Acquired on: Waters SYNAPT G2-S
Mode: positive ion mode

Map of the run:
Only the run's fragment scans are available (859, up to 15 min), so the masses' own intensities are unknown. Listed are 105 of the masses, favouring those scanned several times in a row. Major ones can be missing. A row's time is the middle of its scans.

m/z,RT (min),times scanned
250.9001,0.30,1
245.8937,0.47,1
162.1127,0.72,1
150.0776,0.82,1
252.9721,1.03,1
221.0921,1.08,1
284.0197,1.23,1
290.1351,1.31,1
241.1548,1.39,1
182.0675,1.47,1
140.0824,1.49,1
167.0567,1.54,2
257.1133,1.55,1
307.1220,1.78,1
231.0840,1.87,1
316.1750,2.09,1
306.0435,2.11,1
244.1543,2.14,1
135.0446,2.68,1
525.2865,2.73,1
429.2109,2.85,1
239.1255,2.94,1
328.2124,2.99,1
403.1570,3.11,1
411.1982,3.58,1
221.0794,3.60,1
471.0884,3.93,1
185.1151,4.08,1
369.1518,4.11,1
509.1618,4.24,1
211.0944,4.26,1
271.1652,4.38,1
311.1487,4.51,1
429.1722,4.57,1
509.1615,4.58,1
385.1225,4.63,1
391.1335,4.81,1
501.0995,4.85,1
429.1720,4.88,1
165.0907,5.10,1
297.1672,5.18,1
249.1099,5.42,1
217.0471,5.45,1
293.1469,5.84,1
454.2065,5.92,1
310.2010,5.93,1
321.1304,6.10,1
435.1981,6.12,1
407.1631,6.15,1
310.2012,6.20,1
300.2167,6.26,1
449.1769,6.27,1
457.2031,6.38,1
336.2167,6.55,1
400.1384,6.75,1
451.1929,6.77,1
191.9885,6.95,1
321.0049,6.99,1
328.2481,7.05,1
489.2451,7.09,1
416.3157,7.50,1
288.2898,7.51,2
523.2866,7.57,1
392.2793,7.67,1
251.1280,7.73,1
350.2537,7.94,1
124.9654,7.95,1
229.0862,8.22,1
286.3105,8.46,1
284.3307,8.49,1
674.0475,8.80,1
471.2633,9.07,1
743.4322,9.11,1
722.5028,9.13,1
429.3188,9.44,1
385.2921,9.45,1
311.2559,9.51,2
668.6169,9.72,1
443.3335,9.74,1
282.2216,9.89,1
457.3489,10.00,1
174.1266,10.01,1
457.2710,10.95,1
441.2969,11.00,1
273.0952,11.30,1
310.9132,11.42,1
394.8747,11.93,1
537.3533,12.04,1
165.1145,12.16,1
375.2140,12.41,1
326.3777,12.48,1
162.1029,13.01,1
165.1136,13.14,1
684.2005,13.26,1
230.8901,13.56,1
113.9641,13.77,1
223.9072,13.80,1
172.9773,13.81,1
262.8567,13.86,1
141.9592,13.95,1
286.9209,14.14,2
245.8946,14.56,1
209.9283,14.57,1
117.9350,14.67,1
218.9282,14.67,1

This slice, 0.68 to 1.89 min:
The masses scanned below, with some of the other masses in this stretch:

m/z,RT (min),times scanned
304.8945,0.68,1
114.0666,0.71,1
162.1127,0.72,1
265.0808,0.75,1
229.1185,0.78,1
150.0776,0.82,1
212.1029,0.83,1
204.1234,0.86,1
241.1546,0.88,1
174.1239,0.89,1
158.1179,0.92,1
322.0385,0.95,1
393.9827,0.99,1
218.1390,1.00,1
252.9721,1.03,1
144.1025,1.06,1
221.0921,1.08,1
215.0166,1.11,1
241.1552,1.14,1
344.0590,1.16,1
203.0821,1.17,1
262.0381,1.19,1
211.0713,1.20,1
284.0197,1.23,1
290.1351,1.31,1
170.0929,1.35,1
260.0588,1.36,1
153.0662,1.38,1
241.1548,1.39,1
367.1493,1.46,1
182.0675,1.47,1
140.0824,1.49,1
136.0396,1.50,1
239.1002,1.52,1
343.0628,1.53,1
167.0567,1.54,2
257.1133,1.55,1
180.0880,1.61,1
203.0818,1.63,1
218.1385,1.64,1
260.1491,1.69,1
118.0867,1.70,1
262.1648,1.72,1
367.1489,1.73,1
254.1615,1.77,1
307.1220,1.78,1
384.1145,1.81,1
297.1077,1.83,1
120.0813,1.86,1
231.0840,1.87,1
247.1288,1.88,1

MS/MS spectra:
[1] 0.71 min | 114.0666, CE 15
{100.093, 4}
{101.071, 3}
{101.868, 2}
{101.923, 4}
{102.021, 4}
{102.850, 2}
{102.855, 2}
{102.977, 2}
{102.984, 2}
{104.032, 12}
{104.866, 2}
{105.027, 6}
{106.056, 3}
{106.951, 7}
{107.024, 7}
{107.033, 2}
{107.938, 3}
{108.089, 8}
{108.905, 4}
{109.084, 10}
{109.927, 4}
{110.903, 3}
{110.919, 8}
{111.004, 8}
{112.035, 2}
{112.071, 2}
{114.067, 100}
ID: No confident match or formula.

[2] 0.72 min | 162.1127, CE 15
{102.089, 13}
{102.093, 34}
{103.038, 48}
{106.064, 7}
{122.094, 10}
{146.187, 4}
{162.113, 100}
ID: The ion is C7H16NO3+. A better scan would help confirm this.

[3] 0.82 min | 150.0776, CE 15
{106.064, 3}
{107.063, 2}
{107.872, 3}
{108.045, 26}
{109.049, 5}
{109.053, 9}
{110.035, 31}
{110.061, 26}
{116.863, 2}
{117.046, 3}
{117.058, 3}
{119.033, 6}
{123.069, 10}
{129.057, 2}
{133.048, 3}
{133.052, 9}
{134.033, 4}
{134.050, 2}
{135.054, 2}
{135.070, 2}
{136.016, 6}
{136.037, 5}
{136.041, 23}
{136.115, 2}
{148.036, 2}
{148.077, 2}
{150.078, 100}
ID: Tentative composition C6H8N5+. A better scan would help confirm this. Much of the strong signal is not assigned to this ion.

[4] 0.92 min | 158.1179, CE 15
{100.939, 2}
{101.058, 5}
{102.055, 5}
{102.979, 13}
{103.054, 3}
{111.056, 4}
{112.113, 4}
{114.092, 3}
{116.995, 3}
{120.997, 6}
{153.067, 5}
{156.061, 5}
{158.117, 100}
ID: Tentative composition C8H16NO2+. May be an in-source fragment.

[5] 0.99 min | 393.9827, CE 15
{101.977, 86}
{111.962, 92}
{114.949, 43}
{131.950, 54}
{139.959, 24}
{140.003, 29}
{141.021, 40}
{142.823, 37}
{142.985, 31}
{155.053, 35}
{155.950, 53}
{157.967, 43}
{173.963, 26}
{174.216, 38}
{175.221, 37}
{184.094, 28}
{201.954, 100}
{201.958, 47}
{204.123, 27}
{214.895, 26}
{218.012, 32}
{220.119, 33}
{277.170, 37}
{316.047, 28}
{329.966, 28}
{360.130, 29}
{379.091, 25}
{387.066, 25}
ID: Neutral losses: CH2O2 + H2O to 329.966. Formula candidates: C10H10N3O10P2+ 0.08.

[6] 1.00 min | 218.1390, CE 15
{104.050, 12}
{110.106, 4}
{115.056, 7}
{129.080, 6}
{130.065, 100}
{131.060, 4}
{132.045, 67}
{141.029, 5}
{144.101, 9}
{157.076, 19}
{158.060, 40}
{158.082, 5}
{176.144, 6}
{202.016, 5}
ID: Unassigned.

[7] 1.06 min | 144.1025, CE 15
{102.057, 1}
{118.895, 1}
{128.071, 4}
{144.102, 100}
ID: The ion is C7H14NO2+.
Peak formulas, by exact mass:
128.071 C6H10NO2+ loss of CH4
144.102 C7H14NO2+ precursor

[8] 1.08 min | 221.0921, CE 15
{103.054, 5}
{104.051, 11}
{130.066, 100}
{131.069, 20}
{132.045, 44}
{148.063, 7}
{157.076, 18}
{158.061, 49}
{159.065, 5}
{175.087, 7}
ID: C11H13N2O3+; most likely C11H12N2O3 as [M+H]+. No structure assigned. Likely class: Indoles and derivatives.
Possible structures for C11H12N2O3 [M+H]+ (probability):
39% Oxindolylalanine, NC(CC1C(=O)Nc2ccccc21)C(=O)O
5% 2-amino-3-(3-hydroxyindol-3-yl)propanoic acid, NC(CC1(O)C=Nc2ccccc21)C(=O)O
4% 2-(3-amino-2-oxo-3,4-dihydro-1H-quinolin-4-yl)acetic acid, NC1C(=O)Nc2ccccc2C1CC(=O)O
3% NC1CC2(O)C(O)c3ccccc3N2C1=O (in silico)
49% other
Peak formulas, by exact mass:
103.054 C8H7+ loss of C3H6N2O3
130.066 C9H8N+ loss of C2H5NO3
132.045 C8H6NO+ loss of C3H7NO2
157.076 C10H9N2+ loss of CH2O2 + H2O
158.061 C10H8NO+ loss of CH5NO2
175.087 C10H11N2O+ loss of CH2O2

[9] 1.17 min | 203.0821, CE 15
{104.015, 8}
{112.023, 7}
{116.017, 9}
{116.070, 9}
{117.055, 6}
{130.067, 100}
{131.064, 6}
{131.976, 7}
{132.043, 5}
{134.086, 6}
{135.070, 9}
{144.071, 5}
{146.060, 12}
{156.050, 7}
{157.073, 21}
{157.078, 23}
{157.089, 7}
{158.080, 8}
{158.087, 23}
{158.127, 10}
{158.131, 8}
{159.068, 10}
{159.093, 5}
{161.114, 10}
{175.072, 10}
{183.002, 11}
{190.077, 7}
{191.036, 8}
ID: The ion is C11H11N2O2+. A better scan would help confirm this. Much of the strong signal is not assigned to this ion.

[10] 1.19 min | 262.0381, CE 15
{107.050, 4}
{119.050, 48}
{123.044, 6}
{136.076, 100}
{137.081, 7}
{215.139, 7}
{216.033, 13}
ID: C9H12NO6S+; most likely C9H11NO6S as [M+H]+. No structure assigned. Likely class: Carboxylic acids and derivatives.
Possible structures for C9H11NO6S [M+H]+ (probability):
50% tyrosine O-sulfate, NC(Cc1ccc(OS(=O)(=O)O)cc1)C(=O)O
50% other
Peak formulas, by exact mass:
107.050 C7H7O+ loss of C2H5NO5S
119.050 C8H7O+ loss of CH5NO5S
123.044 C7H7O2+ loss of C2H5NO4S
136.076 C8H10NO+ loss of CH2O5S
216.033 C8H10NO4S+ loss of CH2O2

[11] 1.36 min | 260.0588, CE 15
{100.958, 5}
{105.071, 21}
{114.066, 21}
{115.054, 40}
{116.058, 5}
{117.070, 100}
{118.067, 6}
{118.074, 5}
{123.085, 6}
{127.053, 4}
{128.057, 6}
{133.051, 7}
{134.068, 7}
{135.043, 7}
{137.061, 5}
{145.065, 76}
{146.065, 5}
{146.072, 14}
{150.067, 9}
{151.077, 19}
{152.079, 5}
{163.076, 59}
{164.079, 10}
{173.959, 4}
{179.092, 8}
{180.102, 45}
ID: Tentative composition C10H14NO5S+.
Peak formulas, by exact mass:
105.071 C8H9+ loss of C2H5NO5S
115.054 C9H7+
117.070 C9H9+ loss of CH5NO5S
127.053 C10H7+
133.051 C5H9O4+ loss of C5H5NOS
135.043 C8H7O2+ loss of C2H7NO3S
137.061 C8H9O2+ loss of C2H5NO3S
146.065 C6H12NOS+ loss of C4H2O4
151.077 C9H11O2+ loss of CH3NO3S
163.076 C10H11O2+ loss of H3NO3S
180.102 C10H14NO2+ loss of SO3

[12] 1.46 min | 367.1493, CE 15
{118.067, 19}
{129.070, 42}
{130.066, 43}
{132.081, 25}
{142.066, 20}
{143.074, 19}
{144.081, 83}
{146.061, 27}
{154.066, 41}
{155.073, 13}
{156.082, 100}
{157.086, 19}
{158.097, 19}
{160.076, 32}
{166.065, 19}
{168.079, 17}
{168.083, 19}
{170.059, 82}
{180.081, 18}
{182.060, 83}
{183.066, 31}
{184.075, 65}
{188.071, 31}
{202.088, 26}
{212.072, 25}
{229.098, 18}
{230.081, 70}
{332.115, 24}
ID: Formula C17H22N2O7, ion [M+H]+. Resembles 1-beta-D-Glucopyranosyl-L-tryptophan (C(O)C1OC(n2cc(CC(N)C(=O)O)c3ccccc32)C(O)C(O)C1O) but not peak for peak; possibly an isomer. Class: Nucleosides, nucleotides, and analogues / Nucleoside and nucleotide analogues.
Peak formulas, by exact mass:
129.070 C10H9+
130.066 C9H8N+
132.081 C9H10N+
144.081 C10H10N+
146.061 C9H8NO+
156.082 C11H10N+
158.097 C11H12N+
160.076 C10H10NO+
166.065 C12H8N+
170.059 C11H8NO+ loss of C6H15NO6
180.081 C13H10N+
182.060 C12H8NO+
184.075 C12H10NO+ loss of C5H13NO6
188.071 C11H10NO2+ loss of C6H13NO5
202.088 C12H12NO2+ loss of C5H11NO5
229.098 C13H13N2O2+ loss of C4H10O5
230.081 C13H12NO3+ loss of C4H11NO4
332.115 C17H18NO6+ loss of H2O + NH3

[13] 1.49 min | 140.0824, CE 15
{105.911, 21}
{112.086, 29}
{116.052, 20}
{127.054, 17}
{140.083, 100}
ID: Tentative composition C6H10N3O+. A better scan would help confirm this.

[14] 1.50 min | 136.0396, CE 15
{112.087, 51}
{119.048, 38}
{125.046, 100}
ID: Tentative composition C7H6NO2+. Much of the strong signal is not assigned to this ion.

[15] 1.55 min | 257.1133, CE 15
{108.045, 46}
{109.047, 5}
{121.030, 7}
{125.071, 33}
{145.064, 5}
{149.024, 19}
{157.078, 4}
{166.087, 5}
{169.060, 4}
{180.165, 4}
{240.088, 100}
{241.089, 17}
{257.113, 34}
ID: Tentative composition C11H17N2O5+.
Possible structures for C11H16N2O5 [M+H]+ (probability):
47% 1-(beta-Ribofuranosyl)-1,4-dihydronicotinamide, NC(=O)C1=CN(C2OC(CO)C(O)C2O)C=CC1
53% other
Peak formulas, by exact mass:
108.045 C6H6NO+ loss of C5H11NO4
125.071 C6H9N2O+ loss of C5H8O4
145.064 C10H9O+
149.024 C8H5O3+
166.087 C9H12NO2+ loss of C2H5NO3
169.060 C7H9N2O3+ loss of C4H8O2
240.088 C11H14NO5+ loss of NH3
257.113 C11H17N2O5+ precursor

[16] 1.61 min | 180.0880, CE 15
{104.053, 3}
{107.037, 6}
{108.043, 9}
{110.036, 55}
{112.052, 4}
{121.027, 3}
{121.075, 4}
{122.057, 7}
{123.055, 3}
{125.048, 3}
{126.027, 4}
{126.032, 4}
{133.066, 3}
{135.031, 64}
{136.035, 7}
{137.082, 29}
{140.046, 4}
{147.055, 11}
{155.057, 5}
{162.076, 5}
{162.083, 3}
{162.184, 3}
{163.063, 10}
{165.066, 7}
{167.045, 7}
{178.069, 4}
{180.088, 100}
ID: C7H10N5O+; most likely C7H9N5O as [M+H]+. No structure assigned.
Possible structures for C7H9N5O [M+H]+ (probability):
26% CN(C)c1nc2nc[nH]c2c(=O)[nH]1
3% 8-(dimethylamino)-3,7-dihydropurin-2-one, CN(C)c1nc2[nH]c(=O)ncc2[nH]1
71% other
Peak formulas, by exact mass:
110.036 C4H4N3O+ loss of C3H6N2
123.055 C6H7N2O+ loss of CH3N3
135.031 C5H3N4O+ loss of C2H7N
137.082 C6H9N4+ loss of HNCO
162.076 C7H8N5+ loss of H2O
163.063 C7H7N4O+ loss of NH3
180.088 C7H10N5O+ precursor

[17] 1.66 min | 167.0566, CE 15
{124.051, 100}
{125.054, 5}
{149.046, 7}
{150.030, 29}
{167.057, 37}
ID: C6H7N4O2+; most likely C6H6N4O2 as [M+H]+. No structure assigned.
Possible structures for C6H6N4O2 [M+H]+ (probability):
12% 7-methylxanthine, Cn1cnc2nc(O)nc(O)c21
5% Cn1c(O)nc(O)c2ncnc1-2 (in silico)
83% other
Peak formulas, by exact mass:
124.051 C5H6N3O+ loss of HNCO
149.046 C6H5N4O+ loss of H2O
150.030 C6H4N3O2+ loss of NH3
167.057 C6H7N4O2+ precursor

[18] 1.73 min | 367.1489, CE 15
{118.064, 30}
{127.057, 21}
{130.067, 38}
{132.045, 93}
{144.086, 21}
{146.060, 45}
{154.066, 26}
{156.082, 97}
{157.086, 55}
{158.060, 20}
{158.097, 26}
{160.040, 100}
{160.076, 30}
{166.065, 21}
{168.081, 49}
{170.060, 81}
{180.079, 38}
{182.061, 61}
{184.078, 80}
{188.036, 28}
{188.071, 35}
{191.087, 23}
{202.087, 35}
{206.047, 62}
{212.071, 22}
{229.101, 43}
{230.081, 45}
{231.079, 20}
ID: The ion is C17H23N2O7+.
Peak formulas, by exact mass:
118.064 C8H8N+
130.067 C9H8N+
132.045 C8H6NO+
146.060 C9H8NO+
154.066 C11H8N+
156.082 C11H10N+
157.086 C8H13O3+
158.060 C10H8NO+
158.097 C11H12N+
160.040 C9H6NO2+
160.076 C10H10NO+
166.065 C12H8N+
168.081 C12H10N+ loss of C5H13NO7
170.060 C11H8NO+ loss of C6H15NO6
182.061 C12H8NO+
188.036 C10H6NO3+ loss of C7H17NO4
188.071 C11H10NO2+ loss of C6H13NO5
191.087 C15H11+
202.087 C12H12NO2+ loss of C5H11NO5
206.047 C10H8NO4+ loss of C7H15NO3
229.101 C6H17N2O7+ loss of C11H6
230.081 C13H12NO3+ loss of C4H11NO4
231.079 C12H11N2O3+ loss of C5H12O4

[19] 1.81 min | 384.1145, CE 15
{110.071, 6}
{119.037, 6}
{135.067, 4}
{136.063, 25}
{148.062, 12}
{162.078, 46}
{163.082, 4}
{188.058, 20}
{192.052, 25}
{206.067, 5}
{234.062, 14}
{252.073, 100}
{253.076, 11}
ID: [M+H]+, C14H17N5O8, O=C(O)CC(Nc1ncnc2c1ncn2C1OC(CO)C(O)C1O)C(=O)O, S-N6-succinyladenosine [level 2].
Peak formulas, by exact mass:
135.067 C6H7N4+
136.063 C5H6N5+ protonated adenine
148.062 C6H6N5+
162.078 C7H8N5+
188.058 C8H6N5O+ loss of C6H12O7
252.073 C9H10N5O4+ from *n1cnc2c(NC(CC(=O)O)C(=O)O)ncnc21

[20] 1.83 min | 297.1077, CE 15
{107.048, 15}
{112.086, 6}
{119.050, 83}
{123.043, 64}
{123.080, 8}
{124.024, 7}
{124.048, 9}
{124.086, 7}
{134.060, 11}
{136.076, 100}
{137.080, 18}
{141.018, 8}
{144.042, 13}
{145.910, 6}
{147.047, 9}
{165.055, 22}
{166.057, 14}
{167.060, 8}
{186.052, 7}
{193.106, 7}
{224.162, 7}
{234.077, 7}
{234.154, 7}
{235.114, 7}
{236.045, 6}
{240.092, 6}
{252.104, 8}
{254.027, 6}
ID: Tentative composition C13H17N2O6+.
Possible structures for C13H16N2O6 [M+H]+ (probability):
29% Aspartyltyrosine, NC(CC(=O)O)C(=O)NC(Cc1ccc(O)cc1)C(=O)O
8% NC(CC(=O)NC(Cc1ccc(O)cc1)C(=O)O)C(=O)O
4% Tyrosyl-Aspartate, NC(Cc1ccc(O)cc1)C(=O)NC(CC(=O)O)C(=O)O
59% other
Peak formulas, by exact mass:
119.050 C8H7O+ loss of C5H10N2O5
123.043 C7H7O2+ loss of C6H10N2O4
123.080 C8H11O+ loss of C5H6N2O5
124.024 C2H6NO5+ loss of C11H11NO
134.060 C8H8NO+ loss of C5H9NO5
136.076 C8H10NO+ loss of C5H7NO5
141.018 C6H5O4+ loss of C7H12N2O2
165.055 C9H9O3+ loss of C4H8N2O3
167.060 C11H7N2+
234.077 C12H12NO4+ loss of CH5NO2

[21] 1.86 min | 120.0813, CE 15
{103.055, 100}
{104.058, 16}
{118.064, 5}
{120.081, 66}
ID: The ion is C8H10N+.
Peak formulas, by exact mass:
103.055 C8H7+ loss of NH3
120.081 C8H10N+ precursor

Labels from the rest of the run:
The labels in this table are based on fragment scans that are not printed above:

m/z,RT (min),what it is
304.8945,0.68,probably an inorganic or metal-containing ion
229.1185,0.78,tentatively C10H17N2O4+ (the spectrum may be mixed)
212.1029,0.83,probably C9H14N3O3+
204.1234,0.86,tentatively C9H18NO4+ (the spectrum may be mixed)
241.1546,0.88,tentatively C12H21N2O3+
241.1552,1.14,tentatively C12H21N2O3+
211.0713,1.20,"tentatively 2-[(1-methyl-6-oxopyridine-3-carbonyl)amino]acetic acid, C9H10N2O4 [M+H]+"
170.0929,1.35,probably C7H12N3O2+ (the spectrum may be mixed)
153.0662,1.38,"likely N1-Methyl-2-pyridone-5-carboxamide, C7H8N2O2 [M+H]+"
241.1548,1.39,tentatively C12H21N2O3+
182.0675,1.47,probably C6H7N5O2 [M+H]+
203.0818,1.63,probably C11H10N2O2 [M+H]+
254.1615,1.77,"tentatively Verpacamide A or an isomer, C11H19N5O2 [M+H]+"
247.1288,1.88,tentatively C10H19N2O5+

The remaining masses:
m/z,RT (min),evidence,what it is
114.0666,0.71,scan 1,unknown
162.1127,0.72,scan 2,probably C7H16NO3+
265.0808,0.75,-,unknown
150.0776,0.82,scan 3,tentatively C6H8N5+ (the spectrum may be mixed)
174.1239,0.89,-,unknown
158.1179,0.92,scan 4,tentatively C8H16NO2+
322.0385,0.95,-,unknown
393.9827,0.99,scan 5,unknown
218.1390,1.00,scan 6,unknown
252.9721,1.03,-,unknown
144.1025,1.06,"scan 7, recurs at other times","C7H14NO2+ (perhaps background, or a peak's tail)"
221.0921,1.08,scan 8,probably C11H12N2O3 [M+H]+
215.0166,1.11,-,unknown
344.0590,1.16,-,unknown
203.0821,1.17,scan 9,probably C11H11N2O2+ (the spectrum may be mixed)
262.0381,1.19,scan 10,probably C9H11NO6S [M+H]+
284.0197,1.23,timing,probably [M+Na]+ of the molecule that gives 262.0381 (C9H11NO6S)
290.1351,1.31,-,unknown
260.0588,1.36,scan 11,tentatively C10H14NO5S+
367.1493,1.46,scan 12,"tentatively 1-beta-D-Glucopyranosyl-L-tryptophan or an isomer, C17H22N2O7 [M+H]+"
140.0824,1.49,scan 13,tentatively C6H10N3O+
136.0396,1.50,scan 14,tentatively C7H6NO2+ (the spectrum may be mixed)
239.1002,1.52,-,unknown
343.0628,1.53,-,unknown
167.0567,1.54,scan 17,probably C6H6N4O2 [M+H]+
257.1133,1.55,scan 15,tentatively C11H17N2O5+
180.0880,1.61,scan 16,probably C7H9N5O [M+H]+
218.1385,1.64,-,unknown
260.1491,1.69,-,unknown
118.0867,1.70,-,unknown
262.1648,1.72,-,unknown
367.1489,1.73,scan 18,C17H23N2O7+
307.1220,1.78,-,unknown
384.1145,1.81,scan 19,"putatively S-N6-succinyladenosine, C14H17N5O8 [M+H]+"
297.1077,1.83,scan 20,tentatively C13H17N2O6+
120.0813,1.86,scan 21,C8H10N+
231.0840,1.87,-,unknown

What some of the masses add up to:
- At 1.19 min, 2 masses probably come from one molecule, C9H11NO6S: 262.0381 [M+H]+ and 284.0197 [M+Na]+.